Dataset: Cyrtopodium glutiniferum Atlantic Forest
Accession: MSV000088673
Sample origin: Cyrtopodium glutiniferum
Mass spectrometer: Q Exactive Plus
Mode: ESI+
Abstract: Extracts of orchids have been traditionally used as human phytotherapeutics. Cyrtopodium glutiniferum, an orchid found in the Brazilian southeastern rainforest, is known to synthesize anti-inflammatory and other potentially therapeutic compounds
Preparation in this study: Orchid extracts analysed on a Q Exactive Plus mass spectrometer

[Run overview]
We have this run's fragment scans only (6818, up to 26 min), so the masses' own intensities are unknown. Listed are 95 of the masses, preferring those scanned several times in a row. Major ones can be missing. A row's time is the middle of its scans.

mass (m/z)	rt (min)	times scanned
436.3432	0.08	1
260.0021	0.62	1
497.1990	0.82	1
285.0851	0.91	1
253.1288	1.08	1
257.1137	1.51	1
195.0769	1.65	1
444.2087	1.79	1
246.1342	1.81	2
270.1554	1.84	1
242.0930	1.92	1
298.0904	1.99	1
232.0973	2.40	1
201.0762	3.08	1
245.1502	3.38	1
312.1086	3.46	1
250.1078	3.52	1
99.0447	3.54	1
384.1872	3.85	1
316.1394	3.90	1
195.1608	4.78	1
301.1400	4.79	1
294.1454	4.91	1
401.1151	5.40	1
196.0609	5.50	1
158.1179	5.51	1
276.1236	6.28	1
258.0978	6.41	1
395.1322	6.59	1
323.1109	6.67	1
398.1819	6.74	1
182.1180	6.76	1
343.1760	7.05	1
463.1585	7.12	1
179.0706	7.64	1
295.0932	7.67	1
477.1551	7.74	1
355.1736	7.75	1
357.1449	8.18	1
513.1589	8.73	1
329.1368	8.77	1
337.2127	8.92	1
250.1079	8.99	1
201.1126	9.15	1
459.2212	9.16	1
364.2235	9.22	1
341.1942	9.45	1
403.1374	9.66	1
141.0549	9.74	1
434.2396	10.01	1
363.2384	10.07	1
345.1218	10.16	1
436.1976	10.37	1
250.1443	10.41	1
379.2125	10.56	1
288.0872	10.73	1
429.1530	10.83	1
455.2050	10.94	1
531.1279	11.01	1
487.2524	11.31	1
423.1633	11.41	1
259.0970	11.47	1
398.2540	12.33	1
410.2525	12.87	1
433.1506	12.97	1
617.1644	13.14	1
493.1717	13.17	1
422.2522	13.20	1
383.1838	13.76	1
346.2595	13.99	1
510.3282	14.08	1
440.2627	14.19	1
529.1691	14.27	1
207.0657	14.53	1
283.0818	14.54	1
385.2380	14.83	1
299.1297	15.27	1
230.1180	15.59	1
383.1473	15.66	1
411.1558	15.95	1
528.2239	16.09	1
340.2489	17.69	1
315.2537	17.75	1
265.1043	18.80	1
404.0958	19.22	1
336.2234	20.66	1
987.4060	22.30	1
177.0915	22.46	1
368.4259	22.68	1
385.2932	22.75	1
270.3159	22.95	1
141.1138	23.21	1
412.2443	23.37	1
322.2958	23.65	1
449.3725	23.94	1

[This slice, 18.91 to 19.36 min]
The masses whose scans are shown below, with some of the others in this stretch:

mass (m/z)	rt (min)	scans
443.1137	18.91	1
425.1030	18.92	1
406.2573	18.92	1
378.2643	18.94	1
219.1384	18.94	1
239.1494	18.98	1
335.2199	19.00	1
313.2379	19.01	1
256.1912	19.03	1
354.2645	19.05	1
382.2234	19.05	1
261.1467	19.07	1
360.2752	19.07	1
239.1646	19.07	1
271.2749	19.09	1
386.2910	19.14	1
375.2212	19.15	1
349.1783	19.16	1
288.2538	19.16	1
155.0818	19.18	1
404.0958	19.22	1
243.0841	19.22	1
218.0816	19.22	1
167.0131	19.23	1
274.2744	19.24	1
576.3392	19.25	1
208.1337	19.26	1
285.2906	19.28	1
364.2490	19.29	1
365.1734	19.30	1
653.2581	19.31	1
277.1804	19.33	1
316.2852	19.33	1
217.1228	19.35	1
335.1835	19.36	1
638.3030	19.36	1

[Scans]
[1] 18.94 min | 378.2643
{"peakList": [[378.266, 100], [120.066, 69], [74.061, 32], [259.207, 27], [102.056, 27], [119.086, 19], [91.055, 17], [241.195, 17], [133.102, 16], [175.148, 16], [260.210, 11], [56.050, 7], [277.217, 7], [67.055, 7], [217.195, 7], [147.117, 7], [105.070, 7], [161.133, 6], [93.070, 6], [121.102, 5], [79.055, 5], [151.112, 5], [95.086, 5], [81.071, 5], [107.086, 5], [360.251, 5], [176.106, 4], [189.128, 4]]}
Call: Level 3: related to FA 20:4 amide of threonine, with -C2H4 (-28.0313 Da). 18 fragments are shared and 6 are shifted. That gives C22H35NO4 ([M+H]+). Probably C2H4 fewer (chain two carbons shorter); the site is not known. The scaffold is a hypothesis.
Fragment ions:
  378.266 C22H36NO4+ precursor
  259.207 C18H27O+
  241.195 C18H25+
  175.148 C13H19+
  161.133 C12H17+
  147.117 C11H15+
  133.102 C10H13+
  121.102 C9H13+
  120.066 C4H10NO3+
  119.086 C9H11+
  107.086 C8H11+
  105.070 C8H9+
  102.056 C4H8NO2+
  95.086 C7H11+
  93.070 C7H9+
  91.055 C7H7+
  81.071 C6H9+
  79.055 C6H7+
  74.061 C3H8NO+
  67.055 C5H7+
  56.050 C3H6N+

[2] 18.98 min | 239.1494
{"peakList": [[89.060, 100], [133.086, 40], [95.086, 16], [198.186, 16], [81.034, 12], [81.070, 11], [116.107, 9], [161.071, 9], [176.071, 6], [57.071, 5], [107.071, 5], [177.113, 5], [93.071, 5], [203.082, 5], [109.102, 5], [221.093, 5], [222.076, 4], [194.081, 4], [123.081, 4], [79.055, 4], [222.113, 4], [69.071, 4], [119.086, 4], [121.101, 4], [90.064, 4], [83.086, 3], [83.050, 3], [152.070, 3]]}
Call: C10H23O6+; most likely C10H22O6 as [M+H]+. No structure assigned. (p = 0.93).
Ranked candidates for C10H22O6 [M+H]+:
  31% pentaethylene glycol, OCCOCCOCCOCCOCCO
  69% none of these
Fragment ions:
  177.113 C8H17O4+
  133.086 C6H13O3+
  123.081 C8H11O+
  109.102 C8H13+
  107.071 C4H11O3+
  95.086 C7H11+
  93.071 C7H9+
  89.060 C4H9O2+
  81.070 C6H9+
  81.034 C5H5O+
  57.071 C4H9+

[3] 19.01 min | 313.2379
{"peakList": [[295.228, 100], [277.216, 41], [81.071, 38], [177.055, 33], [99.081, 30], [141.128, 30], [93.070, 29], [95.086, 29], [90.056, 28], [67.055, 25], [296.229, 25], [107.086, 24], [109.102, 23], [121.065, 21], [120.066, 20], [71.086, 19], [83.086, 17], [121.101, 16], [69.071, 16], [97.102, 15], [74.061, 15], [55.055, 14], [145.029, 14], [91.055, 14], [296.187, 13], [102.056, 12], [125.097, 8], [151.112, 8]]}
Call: Ion formula C18H33O4+; adduct and structure open. (p = 0.99).
Fragment ions:
  295.228 C18H31O3+
  151.112 C10H15O+
  141.128 C9H17O+
  125.097 C8H13O+
  121.101 C9H13+
  121.065 C8H9O+
  109.102 C8H13+
  107.086 C8H11+
  99.081 C6H11O+
  97.102 C7H13+
  95.086 C7H11+
  93.070 C7H9+
  91.055 C7H7+
  83.086 C6H11+
  81.071 C6H9+
  71.086 C5H11+
  69.071 C5H9+
  67.055 C5H7+
  55.055 C4H7+

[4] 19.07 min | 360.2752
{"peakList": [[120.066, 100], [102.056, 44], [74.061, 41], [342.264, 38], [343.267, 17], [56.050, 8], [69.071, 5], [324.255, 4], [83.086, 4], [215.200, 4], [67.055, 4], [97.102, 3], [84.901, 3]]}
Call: C19H38NO5+; most likely C19H37NO5 as [M+H]+. No structure assigned. (p = 0.99).
Fragment ions:
  324.255 C19H34NO3+
  120.066 C4H10NO3+
  102.056 C4H8NO2+
  83.086 C6H11+
  74.061 C3H8NO+
  69.071 C5H9+
  56.050 C3H6N+

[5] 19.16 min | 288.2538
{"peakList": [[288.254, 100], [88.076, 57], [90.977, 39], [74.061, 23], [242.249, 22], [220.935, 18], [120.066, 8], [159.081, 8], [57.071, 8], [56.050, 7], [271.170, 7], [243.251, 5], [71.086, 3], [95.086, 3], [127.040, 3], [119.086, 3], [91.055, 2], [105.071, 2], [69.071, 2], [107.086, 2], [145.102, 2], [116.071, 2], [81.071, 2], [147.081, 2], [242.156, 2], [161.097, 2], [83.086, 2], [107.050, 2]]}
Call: C16H34NO3+; most likely C16H33NO3 as [M+H]+. No structure assigned. (p = 0.90).
Ranked candidates for C16H33NO3 [M+H]+:
  25% 2-[dodecyl(2-hydroxyethyl)amino]acetic acid, CCCCCCCCCCCCN(CCO)CC(=O)O
  75% none of these
Fragment ions:
  288.254 C16H34NO3+ precursor
  242.249 C15H32NO+
  120.066 C4H10NO3+
  119.086 C9H11+
  95.086 C7H11+
  91.055 C7H7+
  88.076 C4H10NO+
  74.061 C3H8NO+
  71.086 C5H11+
  57.071 C4H9+
  56.050 C3H6N+

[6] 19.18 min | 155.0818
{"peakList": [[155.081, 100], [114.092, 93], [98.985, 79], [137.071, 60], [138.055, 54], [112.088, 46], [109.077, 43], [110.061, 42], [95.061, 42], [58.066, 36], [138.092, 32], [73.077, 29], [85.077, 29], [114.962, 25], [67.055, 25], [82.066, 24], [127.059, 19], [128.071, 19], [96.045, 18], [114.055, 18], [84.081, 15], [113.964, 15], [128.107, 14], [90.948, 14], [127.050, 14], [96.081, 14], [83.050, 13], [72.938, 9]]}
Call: Ion formula C7H11N2O2+; adduct and structure open. (p = 0.99).
Fragment ions:
  155.081 C7H11N2O2+ precursor
  138.055 C7H8NO2+
  137.071 C7H9N2O+
  128.071 C6H10NO2+
  127.050 C5H7N2O2+
  114.055 C5H8NO2+
  110.061 C6H8NO+
  109.077 C6H9N2+
  96.081 C6H10N+
  96.045 C5H6NO+
  95.061 C5H7N2+
  85.077 C4H9N2+
  84.081 C5H10N+
  83.050 C5H7O+
  82.066 C5H8N+
  73.077 C3H9N2+
  67.055 C5H7+
  58.066 C3H8N+

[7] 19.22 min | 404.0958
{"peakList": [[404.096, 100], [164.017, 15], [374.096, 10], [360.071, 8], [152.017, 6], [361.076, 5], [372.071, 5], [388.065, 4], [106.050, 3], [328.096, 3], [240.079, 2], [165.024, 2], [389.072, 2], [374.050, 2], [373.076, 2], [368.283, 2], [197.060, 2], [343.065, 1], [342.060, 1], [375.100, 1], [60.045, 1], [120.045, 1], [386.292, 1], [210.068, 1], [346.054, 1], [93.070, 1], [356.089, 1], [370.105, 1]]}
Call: Best ion formula, uncertain: C23H18NO4S+. (p = 0.56).
Fragment ions:
  404.096 C23H18NO4S+ precursor
  388.065 C22H14NO4S+
  374.050 C21H12NO4S+
  372.071 C22H14NO3S+
  360.071 C21H14NO3S+
  342.060 C21H12NO2S+
  240.079 C15H12O3+•
  164.017 C8H6NOS+
  152.017 C7H6NOS+
  120.045 C7H6NO+
  106.050 C3H8NO3+
  93.070 C7H9+
  60.045 C2H6NO+

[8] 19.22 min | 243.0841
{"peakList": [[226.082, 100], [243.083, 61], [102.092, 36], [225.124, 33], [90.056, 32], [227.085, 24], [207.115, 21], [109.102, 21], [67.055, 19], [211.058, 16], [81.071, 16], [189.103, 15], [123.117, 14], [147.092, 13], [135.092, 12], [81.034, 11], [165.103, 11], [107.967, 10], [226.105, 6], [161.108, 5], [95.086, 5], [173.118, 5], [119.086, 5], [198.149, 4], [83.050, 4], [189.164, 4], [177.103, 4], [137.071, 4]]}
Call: Neutral losses: CH4O to 211.058. Small ions: 147.092 C9H11N2+, 135.092 C8H11N2+, 90.056 C3H8NO2+, 81.071 C6H9+, 81.034 C5H5O+. No formula scored well. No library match.

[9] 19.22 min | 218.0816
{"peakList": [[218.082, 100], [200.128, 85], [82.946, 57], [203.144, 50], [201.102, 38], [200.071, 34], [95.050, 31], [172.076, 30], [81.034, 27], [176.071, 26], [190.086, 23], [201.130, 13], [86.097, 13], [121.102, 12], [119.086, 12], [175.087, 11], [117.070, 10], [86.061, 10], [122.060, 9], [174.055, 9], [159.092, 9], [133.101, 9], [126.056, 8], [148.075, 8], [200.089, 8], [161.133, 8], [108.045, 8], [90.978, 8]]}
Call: Ion formula C12H12NO3+; adduct and structure open. This ion alone may not settle the call.

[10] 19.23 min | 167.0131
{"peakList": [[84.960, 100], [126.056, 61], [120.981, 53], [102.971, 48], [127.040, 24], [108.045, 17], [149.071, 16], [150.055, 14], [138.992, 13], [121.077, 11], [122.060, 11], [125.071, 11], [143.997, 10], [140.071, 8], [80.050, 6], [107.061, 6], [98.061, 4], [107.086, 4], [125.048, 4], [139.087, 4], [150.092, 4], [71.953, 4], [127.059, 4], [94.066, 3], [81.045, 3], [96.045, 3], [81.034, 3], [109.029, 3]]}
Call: Reads as calcium adduct ion (CaC5H7N2O2+). (p = 0.65)

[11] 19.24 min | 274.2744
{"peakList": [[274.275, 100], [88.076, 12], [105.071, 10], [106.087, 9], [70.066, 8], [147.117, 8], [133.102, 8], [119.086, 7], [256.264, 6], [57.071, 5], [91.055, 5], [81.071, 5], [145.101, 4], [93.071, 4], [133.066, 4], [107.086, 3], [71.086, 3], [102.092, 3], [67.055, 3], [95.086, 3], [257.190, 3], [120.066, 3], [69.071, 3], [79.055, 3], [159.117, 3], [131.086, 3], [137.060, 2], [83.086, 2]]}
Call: Ion formula C16H36NO2+; adduct and structure open. (p = 1.00).
Fragment ions:
  274.275 C16H36NO2+ precursor
  107.086 C8H11+
  95.086 C7H11+
  93.071 C7H9+
  83.086 C6H11+
  81.071 C6H9+
  79.055 C6H7+
  71.086 C5H11+
  69.071 C5H9+
  67.055 C5H7+
  57.071 C4H9+

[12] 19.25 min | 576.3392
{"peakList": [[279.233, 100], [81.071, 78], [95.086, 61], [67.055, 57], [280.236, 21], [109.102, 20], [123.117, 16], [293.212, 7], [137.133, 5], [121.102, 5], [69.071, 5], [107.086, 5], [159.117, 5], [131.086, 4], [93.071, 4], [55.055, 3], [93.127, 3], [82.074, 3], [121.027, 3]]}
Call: Best ion formula, uncertain: C28H50NO11+. This ion alone may not settle the call. (p = 0.55).
Fragment ions:
  293.212 C18H29O3+
  279.233 C18H31O2+
  159.117 C12H15+
  137.133 C10H17+
  131.086 C10H11+
  123.117 C9H15+
  121.102 C9H13+
  109.102 C8H13+
  107.086 C8H11+
  95.086 C7H11+
  93.071 C7H9+
  81.071 C6H9+
  69.071 C5H9+
  67.055 C5H7+

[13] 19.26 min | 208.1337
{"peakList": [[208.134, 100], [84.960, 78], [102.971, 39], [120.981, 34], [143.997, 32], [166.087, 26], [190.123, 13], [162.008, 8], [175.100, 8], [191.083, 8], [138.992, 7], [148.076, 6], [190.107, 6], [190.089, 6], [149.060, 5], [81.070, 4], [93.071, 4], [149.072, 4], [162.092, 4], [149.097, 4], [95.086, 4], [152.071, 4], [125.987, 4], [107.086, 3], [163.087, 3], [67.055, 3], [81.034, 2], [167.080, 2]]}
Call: Best ion formula, uncertain: C12H18NO2+. The call may need more than this one scan. Much of the strong signal is not assigned to this ion.

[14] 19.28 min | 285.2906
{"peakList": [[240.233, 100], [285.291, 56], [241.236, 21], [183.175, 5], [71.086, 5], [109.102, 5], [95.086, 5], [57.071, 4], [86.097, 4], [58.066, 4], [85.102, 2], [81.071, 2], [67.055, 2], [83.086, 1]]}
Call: [M+H]+ of C17H36N2O; probably N-[3-(Dimethylamino)propyl]dodecanamide, CCCCCCCCCCCC(=O)NCCCN(C)C or a near isomer. (p = 0.89).
Fragment ions:
  285.291 C17H37N2O+ precursor
  240.233 C15H30NO+
  183.175 C12H23O+
  109.102 C8H13+
  95.086 C7H11+
  86.097 C5H12N+
  71.086 C5H11+
  57.071 C4H9+

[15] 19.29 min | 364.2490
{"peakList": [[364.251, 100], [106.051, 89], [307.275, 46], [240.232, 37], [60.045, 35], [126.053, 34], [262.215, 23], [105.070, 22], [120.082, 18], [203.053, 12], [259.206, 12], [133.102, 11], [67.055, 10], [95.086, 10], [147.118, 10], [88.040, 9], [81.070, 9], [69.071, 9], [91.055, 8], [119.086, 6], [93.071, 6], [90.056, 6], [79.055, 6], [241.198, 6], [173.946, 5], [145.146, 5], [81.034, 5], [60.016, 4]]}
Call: Best ion formula, uncertain: C21H34NO4+. (p = 0.69).
Fragment ions:
  364.251 C21H34NO4+ precursor
  259.206 C18H27O+
  147.118 C11H15+
  133.102 C10H13+
  120.082 C8H10N+
  119.086 C9H11+
  106.051 C3H8NO3+
  105.070 C8H9+
  95.086 C7H11+
  93.071 C7H9+
  91.055 C7H7+
  90.056 C3H8NO2+
  88.040 C3H6NO2+
  81.070 C6H9+
  81.034 C5H5O+
  79.055 C6H7+
  69.071 C5H9+
  67.055 C5H7+
  60.045 C2H6NO+

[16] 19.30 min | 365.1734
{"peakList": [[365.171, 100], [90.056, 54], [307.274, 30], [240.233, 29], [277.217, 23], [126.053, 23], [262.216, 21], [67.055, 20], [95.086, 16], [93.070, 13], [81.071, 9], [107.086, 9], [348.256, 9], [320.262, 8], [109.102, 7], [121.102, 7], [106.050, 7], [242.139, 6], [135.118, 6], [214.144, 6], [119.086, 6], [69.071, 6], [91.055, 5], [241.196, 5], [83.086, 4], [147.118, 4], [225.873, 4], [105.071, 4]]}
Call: Ion formula C18H30KO5+; adduct and structure open. This ion alone may not settle the call.

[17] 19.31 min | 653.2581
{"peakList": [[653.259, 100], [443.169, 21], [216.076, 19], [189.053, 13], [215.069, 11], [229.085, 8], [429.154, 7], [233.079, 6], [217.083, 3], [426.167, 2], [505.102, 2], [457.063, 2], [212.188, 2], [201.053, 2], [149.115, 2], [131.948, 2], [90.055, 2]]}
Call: C33H42NaO12+; most likely C33H42O12 as [M+Na]+. No structure assigned. (p = 0.97).
Fragment ions:
  653.259 C33H42NaO12+ precursor
  443.169 C22H28NaO8+
  429.154 C21H26NaO8+
  233.079 C11H14NaO4+
  229.085 C12H14NaO3+
  216.076 C11H13NaO3+•
  215.069 C11H12NaO3+
  201.053 C10H10NaO3+
  189.053 C9H10NaO3+

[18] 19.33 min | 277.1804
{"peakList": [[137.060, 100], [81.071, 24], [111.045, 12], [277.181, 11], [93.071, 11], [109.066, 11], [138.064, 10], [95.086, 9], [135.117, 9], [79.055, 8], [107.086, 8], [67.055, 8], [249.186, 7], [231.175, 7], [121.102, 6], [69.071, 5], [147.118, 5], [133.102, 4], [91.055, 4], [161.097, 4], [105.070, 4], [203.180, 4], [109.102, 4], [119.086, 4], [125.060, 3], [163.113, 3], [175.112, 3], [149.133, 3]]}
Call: Ion formula C17H25O3+; adduct and structure open. (p = 1.00).
Fragment ions:
  277.181 C17H25O3+ precursor
  249.186 C16H25O2+
  231.175 C16H23O+
  161.097 C11H13O+
  147.118 C11H15+
  137.060 C8H9O2+
  135.117 C10H15+
  133.102 C10H13+
  121.102 C9H13+
  111.045 C6H7O2+
  109.066 C7H9O+
  107.086 C8H11+
  105.070 C8H9+
  95.086 C7H11+
  93.071 C7H9+
  91.055 C7H7+
  81.071 C6H9+
  79.055 C6H7+
  69.071 C5H9+
  67.055 C5H7+

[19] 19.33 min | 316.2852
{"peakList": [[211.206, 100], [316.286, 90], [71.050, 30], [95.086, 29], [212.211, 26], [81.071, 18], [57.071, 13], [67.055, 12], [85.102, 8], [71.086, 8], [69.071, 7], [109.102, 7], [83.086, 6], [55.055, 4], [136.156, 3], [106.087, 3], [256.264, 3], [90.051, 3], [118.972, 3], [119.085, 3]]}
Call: Ion formula C18H38NO3+; adduct and structure open. (p = 0.98).
Fragment ions:
  316.286 C18H38NO3+ precursor
  211.206 C14H27O+
  109.102 C8H13+
  95.086 C7H11+
  85.102 C6H13+
  83.086 C6H11+
  81.071 C6H9+
  71.086 C5H11+
  71.050 C4H7O+
  69.071 C5H9+
  67.055 C5H7+
  57.071 C4H9+

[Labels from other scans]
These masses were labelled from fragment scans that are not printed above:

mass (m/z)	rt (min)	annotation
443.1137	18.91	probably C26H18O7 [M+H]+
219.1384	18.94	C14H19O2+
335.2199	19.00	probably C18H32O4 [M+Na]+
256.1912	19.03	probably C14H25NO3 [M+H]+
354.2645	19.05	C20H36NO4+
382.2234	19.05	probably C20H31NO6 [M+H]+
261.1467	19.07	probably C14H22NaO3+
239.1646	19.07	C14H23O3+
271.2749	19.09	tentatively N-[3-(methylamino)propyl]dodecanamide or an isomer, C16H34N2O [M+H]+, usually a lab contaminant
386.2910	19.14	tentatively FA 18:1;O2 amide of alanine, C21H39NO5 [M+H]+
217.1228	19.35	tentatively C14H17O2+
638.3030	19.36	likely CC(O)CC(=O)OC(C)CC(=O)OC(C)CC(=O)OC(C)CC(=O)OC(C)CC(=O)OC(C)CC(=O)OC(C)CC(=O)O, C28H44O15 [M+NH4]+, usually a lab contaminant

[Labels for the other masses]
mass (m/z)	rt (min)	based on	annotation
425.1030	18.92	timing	probably [M+H-H2O]+ of the molecule that gives 443.1137 (C26H18O7)
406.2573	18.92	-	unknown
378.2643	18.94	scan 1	probably C22H35NO4 [M+H]+
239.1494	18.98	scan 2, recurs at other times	probably C10H22O6 [M+H]+ (perhaps background, or a peak's tail)
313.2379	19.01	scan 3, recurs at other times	C18H33O4+ (perhaps background, or a peak's tail)
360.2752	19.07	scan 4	probably C19H37NO5 [M+H]+
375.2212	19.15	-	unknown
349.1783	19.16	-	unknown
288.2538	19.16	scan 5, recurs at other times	probably C16H33NO3 [M+H]+ (perhaps background, or a peak's tail)
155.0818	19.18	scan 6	C7H11N2O2+
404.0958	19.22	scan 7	tentatively C23H18NO4S+
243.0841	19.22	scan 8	unknown
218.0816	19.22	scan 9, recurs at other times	probably C12H12NO3+ (perhaps background, or a peak's tail)
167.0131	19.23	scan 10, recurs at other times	probably a calcium adduct ion (perhaps background, or a peak's tail)
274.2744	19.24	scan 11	C16H36NO2+
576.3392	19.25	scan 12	tentatively C28H50NO11+
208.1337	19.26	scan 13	tentatively C12H18NO2+ (the spectrum may be mixed)
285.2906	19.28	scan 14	likely N-[3-(Dimethylamino)propyl]dodecanamide or an isomer, C17H36N2O [M+H]+, usually a lab contaminant
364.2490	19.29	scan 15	tentatively C21H34NO4+
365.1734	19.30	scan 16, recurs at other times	probably C18H30KO5+ (perhaps background, or a peak's tail)
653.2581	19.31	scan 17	probably C33H42O12 [M+Na]+
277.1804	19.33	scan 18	C17H25O3+
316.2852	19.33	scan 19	C18H38NO3+
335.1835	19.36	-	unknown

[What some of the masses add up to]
- At 18.91 min, 2 masses probably come from one molecule, C26H18O7: 443.1137 [M+H]+ and 425.1030 [M+H-H2O]+.